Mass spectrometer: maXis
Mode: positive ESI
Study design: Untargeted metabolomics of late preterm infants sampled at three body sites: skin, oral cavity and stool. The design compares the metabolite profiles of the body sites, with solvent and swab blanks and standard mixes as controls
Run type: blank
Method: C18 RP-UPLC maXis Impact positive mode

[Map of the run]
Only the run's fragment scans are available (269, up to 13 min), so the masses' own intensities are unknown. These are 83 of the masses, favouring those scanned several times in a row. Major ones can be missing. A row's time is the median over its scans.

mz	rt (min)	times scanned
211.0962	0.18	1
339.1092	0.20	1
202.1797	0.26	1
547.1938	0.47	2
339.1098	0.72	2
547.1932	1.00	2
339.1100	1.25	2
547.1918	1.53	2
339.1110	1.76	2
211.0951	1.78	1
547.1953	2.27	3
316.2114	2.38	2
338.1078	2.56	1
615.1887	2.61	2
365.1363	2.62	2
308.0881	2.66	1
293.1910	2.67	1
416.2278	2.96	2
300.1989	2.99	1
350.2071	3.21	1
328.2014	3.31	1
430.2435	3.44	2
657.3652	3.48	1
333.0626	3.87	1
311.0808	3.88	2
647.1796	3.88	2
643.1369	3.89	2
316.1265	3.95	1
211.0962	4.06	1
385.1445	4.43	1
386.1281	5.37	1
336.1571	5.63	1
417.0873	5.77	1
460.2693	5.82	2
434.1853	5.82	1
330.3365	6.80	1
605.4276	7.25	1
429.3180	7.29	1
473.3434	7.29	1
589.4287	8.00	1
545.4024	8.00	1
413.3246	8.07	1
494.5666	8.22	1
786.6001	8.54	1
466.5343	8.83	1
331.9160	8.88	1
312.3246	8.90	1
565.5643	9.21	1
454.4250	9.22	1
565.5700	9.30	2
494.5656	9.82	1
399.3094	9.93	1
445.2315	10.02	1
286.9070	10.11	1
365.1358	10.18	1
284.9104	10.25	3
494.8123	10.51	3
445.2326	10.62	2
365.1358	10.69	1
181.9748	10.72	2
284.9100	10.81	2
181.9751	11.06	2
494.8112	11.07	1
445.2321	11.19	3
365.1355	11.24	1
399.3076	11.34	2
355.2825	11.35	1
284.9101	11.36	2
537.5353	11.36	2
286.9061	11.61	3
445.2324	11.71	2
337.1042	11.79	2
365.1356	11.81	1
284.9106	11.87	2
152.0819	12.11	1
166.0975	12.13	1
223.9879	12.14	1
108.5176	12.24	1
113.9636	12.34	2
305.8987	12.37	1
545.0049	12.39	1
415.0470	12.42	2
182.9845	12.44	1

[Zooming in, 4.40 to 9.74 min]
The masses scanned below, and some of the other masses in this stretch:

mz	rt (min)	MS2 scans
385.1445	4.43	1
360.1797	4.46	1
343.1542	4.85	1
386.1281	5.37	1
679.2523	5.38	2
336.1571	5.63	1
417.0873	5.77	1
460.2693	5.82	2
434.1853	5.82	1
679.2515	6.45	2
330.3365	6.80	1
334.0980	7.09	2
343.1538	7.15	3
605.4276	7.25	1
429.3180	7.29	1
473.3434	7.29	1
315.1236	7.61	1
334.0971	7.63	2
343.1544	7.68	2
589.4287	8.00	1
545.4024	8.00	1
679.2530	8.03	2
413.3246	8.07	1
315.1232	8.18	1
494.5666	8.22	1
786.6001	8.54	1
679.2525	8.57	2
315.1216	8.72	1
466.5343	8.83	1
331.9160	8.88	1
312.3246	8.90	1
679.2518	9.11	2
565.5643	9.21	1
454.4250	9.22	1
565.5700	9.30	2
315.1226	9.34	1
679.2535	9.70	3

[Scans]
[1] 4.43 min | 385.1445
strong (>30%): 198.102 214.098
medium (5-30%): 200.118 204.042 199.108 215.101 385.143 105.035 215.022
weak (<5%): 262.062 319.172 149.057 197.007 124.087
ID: Likely formula C18H20N6O2S ([M+H]+, ion C18H21N6O2S+).

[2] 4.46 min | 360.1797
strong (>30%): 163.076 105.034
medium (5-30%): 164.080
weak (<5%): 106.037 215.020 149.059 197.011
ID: [M+NH4]+ of C20H22O5; best candidate, uncertain: Di(propylene glycol) dibenzoate, CC(COCC(C)OC(=O)c1ccccc1)OC(=O)c1ccccc1. (p = 0.63).
Peak formulas, by exact mass:
- 105.034 C7H5O+
- 163.076 C10H11O2+ loss of C10H15NO3
Candidates for C20H22O5 [M+NH4]+, with the chance of each:
- Di(propylene glycol) dibenzoate, CC(COCC(C)OC(=O)c1ccccc1)OC(=O)c1ccccc1 0.63
- 2-(2-benzoyloxypropoxy)propyl benzoate, CC(COC(=O)c1ccccc1)OCC(C)OC(=O)c1ccccc1 0.14
- 2-(1-benzoyloxypropan-2-yloxy)propyl benzoate, CC(COC(=O)c1ccccc1)OC(C)COC(=O)c1ccccc1 0.06
- 3-(3-benzoyloxypropoxy)propyl benzoate, O=C(OCCCOCCCOC(=O)c1ccccc1)c1ccccc1 0.04
- something else 0.13

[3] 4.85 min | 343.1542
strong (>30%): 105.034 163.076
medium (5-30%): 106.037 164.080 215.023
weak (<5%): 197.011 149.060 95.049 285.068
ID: [M+H]+ of C20H22O5; best candidate, uncertain: Di(propylene glycol) dibenzoate, CC(COCC(C)OC(=O)c1ccccc1)OC(=O)c1ccccc1. (p = 0.60).
Peak formulas, by exact mass:
- 105.034 C7H5O+
- 163.076 C10H11O2+ loss of C10H12O3
Candidates for C20H22O5 [M+H]+, with the chance of each:
- Di(propylene glycol) dibenzoate, CC(COCC(C)OC(=O)c1ccccc1)OC(=O)c1ccccc1 0.60
- 2-(2-benzoyloxypropoxy)propyl benzoate, CC(COC(=O)c1ccccc1)OCC(C)OC(=O)c1ccccc1 0.11
- 3-(3-benzoyloxypropoxy)propyl benzoate, O=C(OCCCOCCCOC(=O)c1ccccc1)c1ccccc1 0.10
- 2-(1-benzoyloxypropan-2-yloxy)propyl benzoate, CC(COC(=O)c1ccccc1)OC(C)COC(=O)c1ccccc1 0.09
- something else 0.10

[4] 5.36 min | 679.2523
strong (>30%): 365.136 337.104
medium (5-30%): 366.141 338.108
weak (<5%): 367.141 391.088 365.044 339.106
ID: Tentative formulas, best first: C33H43O15+ 0.08.

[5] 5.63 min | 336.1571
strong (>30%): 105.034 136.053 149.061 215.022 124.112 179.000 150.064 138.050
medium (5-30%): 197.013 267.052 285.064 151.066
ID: Tentative formulas, best first: C16H22N3O5+ 0.09.

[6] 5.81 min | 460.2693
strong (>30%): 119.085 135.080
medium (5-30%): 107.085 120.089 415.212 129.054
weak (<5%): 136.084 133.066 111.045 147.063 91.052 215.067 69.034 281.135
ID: Best ion formula, uncertain: C26H38NO6+. A better scan would help confirm this. (p = 0.81).
Peak formulas, by exact mass:
- 107.085 C8H11+
- 119.085 C9H11+
- 129.054 C6H9O3+
- 135.080 C9H11O+
- 415.212 C24H31O6+ loss of C2H7N

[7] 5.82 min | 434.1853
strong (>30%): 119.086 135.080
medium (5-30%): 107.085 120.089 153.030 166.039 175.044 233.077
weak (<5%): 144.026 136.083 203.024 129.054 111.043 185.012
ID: Unknown.

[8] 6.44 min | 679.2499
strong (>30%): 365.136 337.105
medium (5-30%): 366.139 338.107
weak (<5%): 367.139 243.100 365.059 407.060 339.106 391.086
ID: Likely formula C19H20O5 ([2M+Na]+, ion C38H40NaO10+). Another ion of the same compound would help confirm this. (p = 0.75)

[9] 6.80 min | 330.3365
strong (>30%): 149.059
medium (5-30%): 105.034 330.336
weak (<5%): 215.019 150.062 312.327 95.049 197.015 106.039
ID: Ion formula C20H44NO2+; adduct and structure open.

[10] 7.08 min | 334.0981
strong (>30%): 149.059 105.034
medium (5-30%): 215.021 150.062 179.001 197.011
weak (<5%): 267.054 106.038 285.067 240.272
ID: Unassigned.

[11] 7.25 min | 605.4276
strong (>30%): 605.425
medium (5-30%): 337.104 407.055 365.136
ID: Best ion formula, uncertain: C32H61O10+. Another ion of the same compound would help confirm this.

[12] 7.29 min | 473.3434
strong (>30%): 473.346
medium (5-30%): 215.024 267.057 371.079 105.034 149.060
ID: Best ion formula, uncertain: C26H49O7+. A better scan would help confirm this.

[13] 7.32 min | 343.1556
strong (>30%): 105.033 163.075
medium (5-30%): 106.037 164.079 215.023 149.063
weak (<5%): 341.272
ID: [M+H]+ of C20H22O5; best candidate, uncertain: Di(propylene glycol) dibenzoate, CC(COCC(C)OC(=O)c1ccccc1)OC(=O)c1ccccc1. (p = 0.60).
Peak formulas, by exact mass:
- 105.033 C7H5O+
- 163.075 C10H11O2+ loss of C10H12O3
Candidates for C20H22O5 [M+H]+, with the chance of each:
- Di(propylene glycol) dibenzoate, CC(COCC(C)OC(=O)c1ccccc1)OC(=O)c1ccccc1 0.60
- 2-(2-benzoyloxypropoxy)propyl benzoate, CC(COC(=O)c1ccccc1)OCC(C)OC(=O)c1ccccc1 0.11
- 3-(3-benzoyloxypropoxy)propyl benzoate, O=C(OCCCOCCCOC(=O)c1ccccc1)c1ccccc1 0.10
- 2-(1-benzoyloxypropan-2-yloxy)propyl benzoate, CC(COC(=O)c1ccccc1)OC(C)COC(=O)c1ccccc1 0.09
- something else 0.10

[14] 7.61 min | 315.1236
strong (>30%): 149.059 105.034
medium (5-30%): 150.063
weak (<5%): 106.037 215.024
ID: Likely Diethylene glycol dibenzoate, O=C(OCCOCCOC(=O)c1ccccc1)c1ccccc1 or a close isomer (C18H18O5, [M+H]+). (p = 0.89).
Peak formulas, by exact mass:
- 105.034 C7H5O+
- 149.059 C9H9O2+ loss of C9H10O3
Candidates for C18H18O5 [M+H]+, with the chance of each:
- Diethylene glycol dibenzoate, O=C(OCCOCCOC(=O)c1ccccc1)c1ccccc1 0.42
- something else 0.58

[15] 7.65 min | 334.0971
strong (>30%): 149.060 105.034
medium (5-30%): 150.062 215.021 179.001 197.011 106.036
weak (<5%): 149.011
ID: Unknown.

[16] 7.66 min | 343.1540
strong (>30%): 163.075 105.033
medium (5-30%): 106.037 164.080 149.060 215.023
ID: [M+H]+ of C20H22O5; best candidate, uncertain: Di(propylene glycol) dibenzoate, CC(COCC(C)OC(=O)c1ccccc1)OC(=O)c1ccccc1. (p = 0.61). Likely class: Benzene and substituted derivatives.
Peak formulas, by exact mass:
- 105.033 C7H5O+
- 149.060 C9H9O2+ loss of C11H14O3
- 163.075 C10H11O2+ loss of C10H12O3
Candidates for C20H22O5 [M+H]+, with the chance of each:
- Di(propylene glycol) dibenzoate, CC(COCC(C)OC(=O)c1ccccc1)OC(=O)c1ccccc1 0.61
- 2-(2-benzoyloxypropoxy)propyl benzoate, CC(COC(=O)c1ccccc1)OCC(C)OC(=O)c1ccccc1 0.11
- 3-(3-benzoyloxypropoxy)propyl benzoate, O=C(OCCCOCCCOC(=O)c1ccccc1)c1ccccc1 0.10
- 2-(1-benzoyloxypropan-2-yloxy)propyl benzoate, CC(COC(=O)c1ccccc1)OC(C)COC(=O)c1ccccc1 0.09
- something else 0.09

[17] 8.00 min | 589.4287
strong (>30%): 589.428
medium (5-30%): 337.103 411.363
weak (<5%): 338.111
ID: Ion formula C30H62NaO9+; adduct and structure open. Another ion of the same compound would help confirm this.

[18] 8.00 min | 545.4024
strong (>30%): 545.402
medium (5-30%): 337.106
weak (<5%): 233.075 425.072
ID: Best ion formula, uncertain: C28H58NaO8+. Another ion of the same compound would help confirm this.

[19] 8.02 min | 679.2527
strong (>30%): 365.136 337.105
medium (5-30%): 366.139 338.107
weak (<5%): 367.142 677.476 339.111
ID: Tentative formulas, best first: C40H39O10+ 0.12.

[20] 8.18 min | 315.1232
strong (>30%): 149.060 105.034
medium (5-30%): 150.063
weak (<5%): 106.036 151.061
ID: Likely Diethylene glycol dibenzoate, O=C(OCCOCCOC(=O)c1ccccc1)c1ccccc1 or a close isomer (C18H18O5, [M+H]+). (p = 0.89).
Peak formulas, by exact mass:
- 105.034 C7H5O+
- 149.060 C9H9O2+ loss of C9H10O3
Candidates for C18H18O5 [M+H]+, with the chance of each:
- Diethylene glycol dibenzoate, O=C(OCCOCCOC(=O)c1ccccc1)c1ccccc1 0.42
- something else 0.58

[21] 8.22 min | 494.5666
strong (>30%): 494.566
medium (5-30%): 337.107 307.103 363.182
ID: Ion formula C34H72N+; adduct and structure open. A better scan would help confirm this.

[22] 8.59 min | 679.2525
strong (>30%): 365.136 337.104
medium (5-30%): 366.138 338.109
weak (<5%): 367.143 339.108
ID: Tentative formulas, best first: C40H39O10+ 0.19.

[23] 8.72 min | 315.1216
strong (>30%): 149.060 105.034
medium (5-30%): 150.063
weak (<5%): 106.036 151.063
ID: Likely Diethylene glycol dibenzoate, O=C(OCCOCCOC(=O)c1ccccc1)c1ccccc1 (C18H18O5, [M+H]+). A better scan would help confirm this. (p = 0.81).
Peak formulas, by exact mass:
- 105.034 C7H5O+ benzoyl
- 149.060 C9H9O2+ (*CCOC(=O)c1ccccc1)
Candidates for C18H18O5 [M+H]+, with the chance of each:
- Diethylene glycol dibenzoate, O=C(OCCOCCOC(=O)c1ccccc1)c1ccccc1 0.81
- something else 0.19

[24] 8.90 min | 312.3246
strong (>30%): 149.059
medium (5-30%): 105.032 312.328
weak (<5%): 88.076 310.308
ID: Best ion formula, uncertain: C20H42NO+. A better scan would help confirm this. Some main peaks are unassigned, so the spectrum may be mixed.

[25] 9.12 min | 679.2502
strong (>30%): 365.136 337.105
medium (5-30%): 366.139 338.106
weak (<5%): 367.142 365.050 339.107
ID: Tentative formulas, best first: C40H39O10+ 0.09; C29H43O18+ 0.09.

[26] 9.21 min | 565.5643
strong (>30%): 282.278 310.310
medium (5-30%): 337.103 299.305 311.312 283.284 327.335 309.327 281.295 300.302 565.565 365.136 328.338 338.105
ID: Likely N-[2-(hexadecanoylamino)ethyl]octadecanamide, CCCCCCCCCCCCCCCCCC(=O)NCCNC(=O)CCCCCCCCCCCCCCC or a close isomer (C36H72N2O2, [M+H]+). (p = 0.73).
Peak formulas, by exact mass:
- 281.295 C18H37N2+
- 282.278 C18H36NO+
- 299.305 C18H39N2O+
- 309.327 C20H41N2+
- 310.310 C20H40NO+
- 327.335 C20H43N2O+
- 565.565 C36H73N2O2+ (precursor)

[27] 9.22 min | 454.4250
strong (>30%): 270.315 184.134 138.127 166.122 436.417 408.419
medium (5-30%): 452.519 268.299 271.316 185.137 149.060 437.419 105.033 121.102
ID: [M+H]+ of C28H55NO3; a weak lead is 10-(octadecylamino)-10-oxodecanoic acid, CCCCCCCCCCCCCCCCCCNC(=O)CCCCCCCCC(=O)O or something close to it. (p = 0.67).
Peak formulas, by exact mass:
- 105.033 C7H5O+
- 121.102 C9H13+
- 138.127 C9H16N+
- 166.122 C10H16NO+
- 184.134 C10H18NO2+
- 268.299 C18H38N+ loss of C10H18O3
- 270.315 C18H40N+ loss of C10H16O3
- 408.419 C27H54NO+ loss of CH2O2
- 436.417 C28H54NO2+ loss of H2O

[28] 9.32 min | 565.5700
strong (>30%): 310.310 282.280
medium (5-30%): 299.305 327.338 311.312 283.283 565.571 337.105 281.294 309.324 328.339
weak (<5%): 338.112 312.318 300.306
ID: Likely N-[2-(hexadecanoylamino)ethyl]octadecanamide, CCCCCCCCCCCCCCCCCC(=O)NCCNC(=O)CCCCCCCCCCCCCCC or a close isomer (C36H72N2O2, [M+H]+). (p = 0.73).
Peak formulas, by exact mass:
- 281.294 C18H37N2+
- 282.280 C18H36NO+
- 299.305 C18H39N2O+
- 309.324 C20H41N2+
- 310.310 C20H40NO+
- 327.338 C20H43N2O+
- 565.571 C36H73N2O2+ (precursor)

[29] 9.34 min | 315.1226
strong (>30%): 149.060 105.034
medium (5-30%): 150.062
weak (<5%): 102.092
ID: Likely Diethylene glycol dibenzoate, O=C(OCCOCCOC(=O)c1ccccc1)c1ccccc1 or a close isomer (C18H18O5, [M+H]+). (p = 0.89).
Peak formulas, by exact mass:
- 105.034 C7H5O+
- 149.060 C9H9O2+ loss of C9H10O3
Candidates for C18H18O5 [M+H]+, with the chance of each:
- Diethylene glycol dibenzoate, O=C(OCCOCCOC(=O)c1ccccc1)c1ccccc1 0.42
- something else 0.58

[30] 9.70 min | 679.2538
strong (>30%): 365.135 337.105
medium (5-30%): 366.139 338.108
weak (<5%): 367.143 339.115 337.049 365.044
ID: Tentative formulas, best first: C40H39O10+ 0.14.

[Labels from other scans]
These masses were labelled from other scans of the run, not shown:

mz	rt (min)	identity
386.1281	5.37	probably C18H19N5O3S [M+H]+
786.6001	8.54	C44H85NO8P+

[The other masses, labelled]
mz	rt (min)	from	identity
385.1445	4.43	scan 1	probably C18H20N6O2S [M+H]+
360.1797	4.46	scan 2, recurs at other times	tentatively Di(propylene glycol) dibenzoate, C20H22O5 [M+NH4]+, usually a lab contaminant (perhaps background, or a peak's tail)
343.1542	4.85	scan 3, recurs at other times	tentatively Di(propylene glycol) dibenzoate, C20H22O5 [M+H]+, usually a lab contaminant (perhaps background, or a peak's tail)
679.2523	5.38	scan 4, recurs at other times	not assigned (perhaps background, or a peak's tail)
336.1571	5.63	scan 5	not assigned
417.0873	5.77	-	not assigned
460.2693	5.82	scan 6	tentatively C26H38NO6+
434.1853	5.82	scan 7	not assigned
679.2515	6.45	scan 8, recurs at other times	probably C19H20O5 [2M+Na]+ (perhaps background, or a peak's tail)
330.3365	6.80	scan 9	probably C20H44NO2+
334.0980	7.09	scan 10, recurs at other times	not assigned (perhaps background, or a peak's tail)
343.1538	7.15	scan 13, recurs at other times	tentatively Di(propylene glycol) dibenzoate, C20H22O5 [M+H]+, usually a lab contaminant (perhaps background, or a peak's tail)
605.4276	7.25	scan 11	tentatively C32H61O10+
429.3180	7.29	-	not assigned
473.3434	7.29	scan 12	tentatively C26H49O7+
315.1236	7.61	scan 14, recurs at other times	likely Diethylene glycol dibenzoate or an isomer, C18H18O5 [M+H]+, usually a lab contaminant (perhaps background, or a peak's tail)
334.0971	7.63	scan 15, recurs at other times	not assigned (perhaps background, or a peak's tail)
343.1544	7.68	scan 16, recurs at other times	tentatively Di(propylene glycol) dibenzoate, C20H22O5 [M+H]+, usually a lab contaminant (perhaps background, or a peak's tail)
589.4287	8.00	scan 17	probably C30H62NaO9+
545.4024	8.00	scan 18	tentatively C28H58NaO8+
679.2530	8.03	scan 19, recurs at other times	not assigned (perhaps background, or a peak's tail)
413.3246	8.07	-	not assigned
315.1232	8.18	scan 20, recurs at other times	likely Diethylene glycol dibenzoate or an isomer, C18H18O5 [M+H]+, usually a lab contaminant (perhaps background, or a peak's tail)
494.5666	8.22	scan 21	probably C34H72N+
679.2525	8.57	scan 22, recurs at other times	not assigned (perhaps background, or a peak's tail)
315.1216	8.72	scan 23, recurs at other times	likely Diethylene glycol dibenzoate, C18H18O5 [M+H]+, usually a lab contaminant (perhaps background, or a peak's tail)
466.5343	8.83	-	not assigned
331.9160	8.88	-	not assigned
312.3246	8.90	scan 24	tentatively C20H42NO+ (the spectrum may be mixed)
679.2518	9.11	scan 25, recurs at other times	not assigned (perhaps background, or a peak's tail)
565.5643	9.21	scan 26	likely N-[2-(hexadecanoylamino)ethyl]octadecanamide or an isomer, C36H72N2O2 [M+H]+, usually a lab contaminant
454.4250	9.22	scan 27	tentatively 10-(octadecylamino)-10-oxodecanoic acid or an isomer, C28H55NO3 [M+H]+, usually a lab contaminant
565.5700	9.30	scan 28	likely N-[2-(hexadecanoylamino)ethyl]octadecanamide or an isomer, C36H72N2O2 [M+H]+, usually a lab contaminant
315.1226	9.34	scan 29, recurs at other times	likely Diethylene glycol dibenzoate or an isomer, C18H18O5 [M+H]+, usually a lab contaminant (perhaps background, or a peak's tail)
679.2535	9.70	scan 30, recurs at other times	not assigned (perhaps background, or a peak's tail)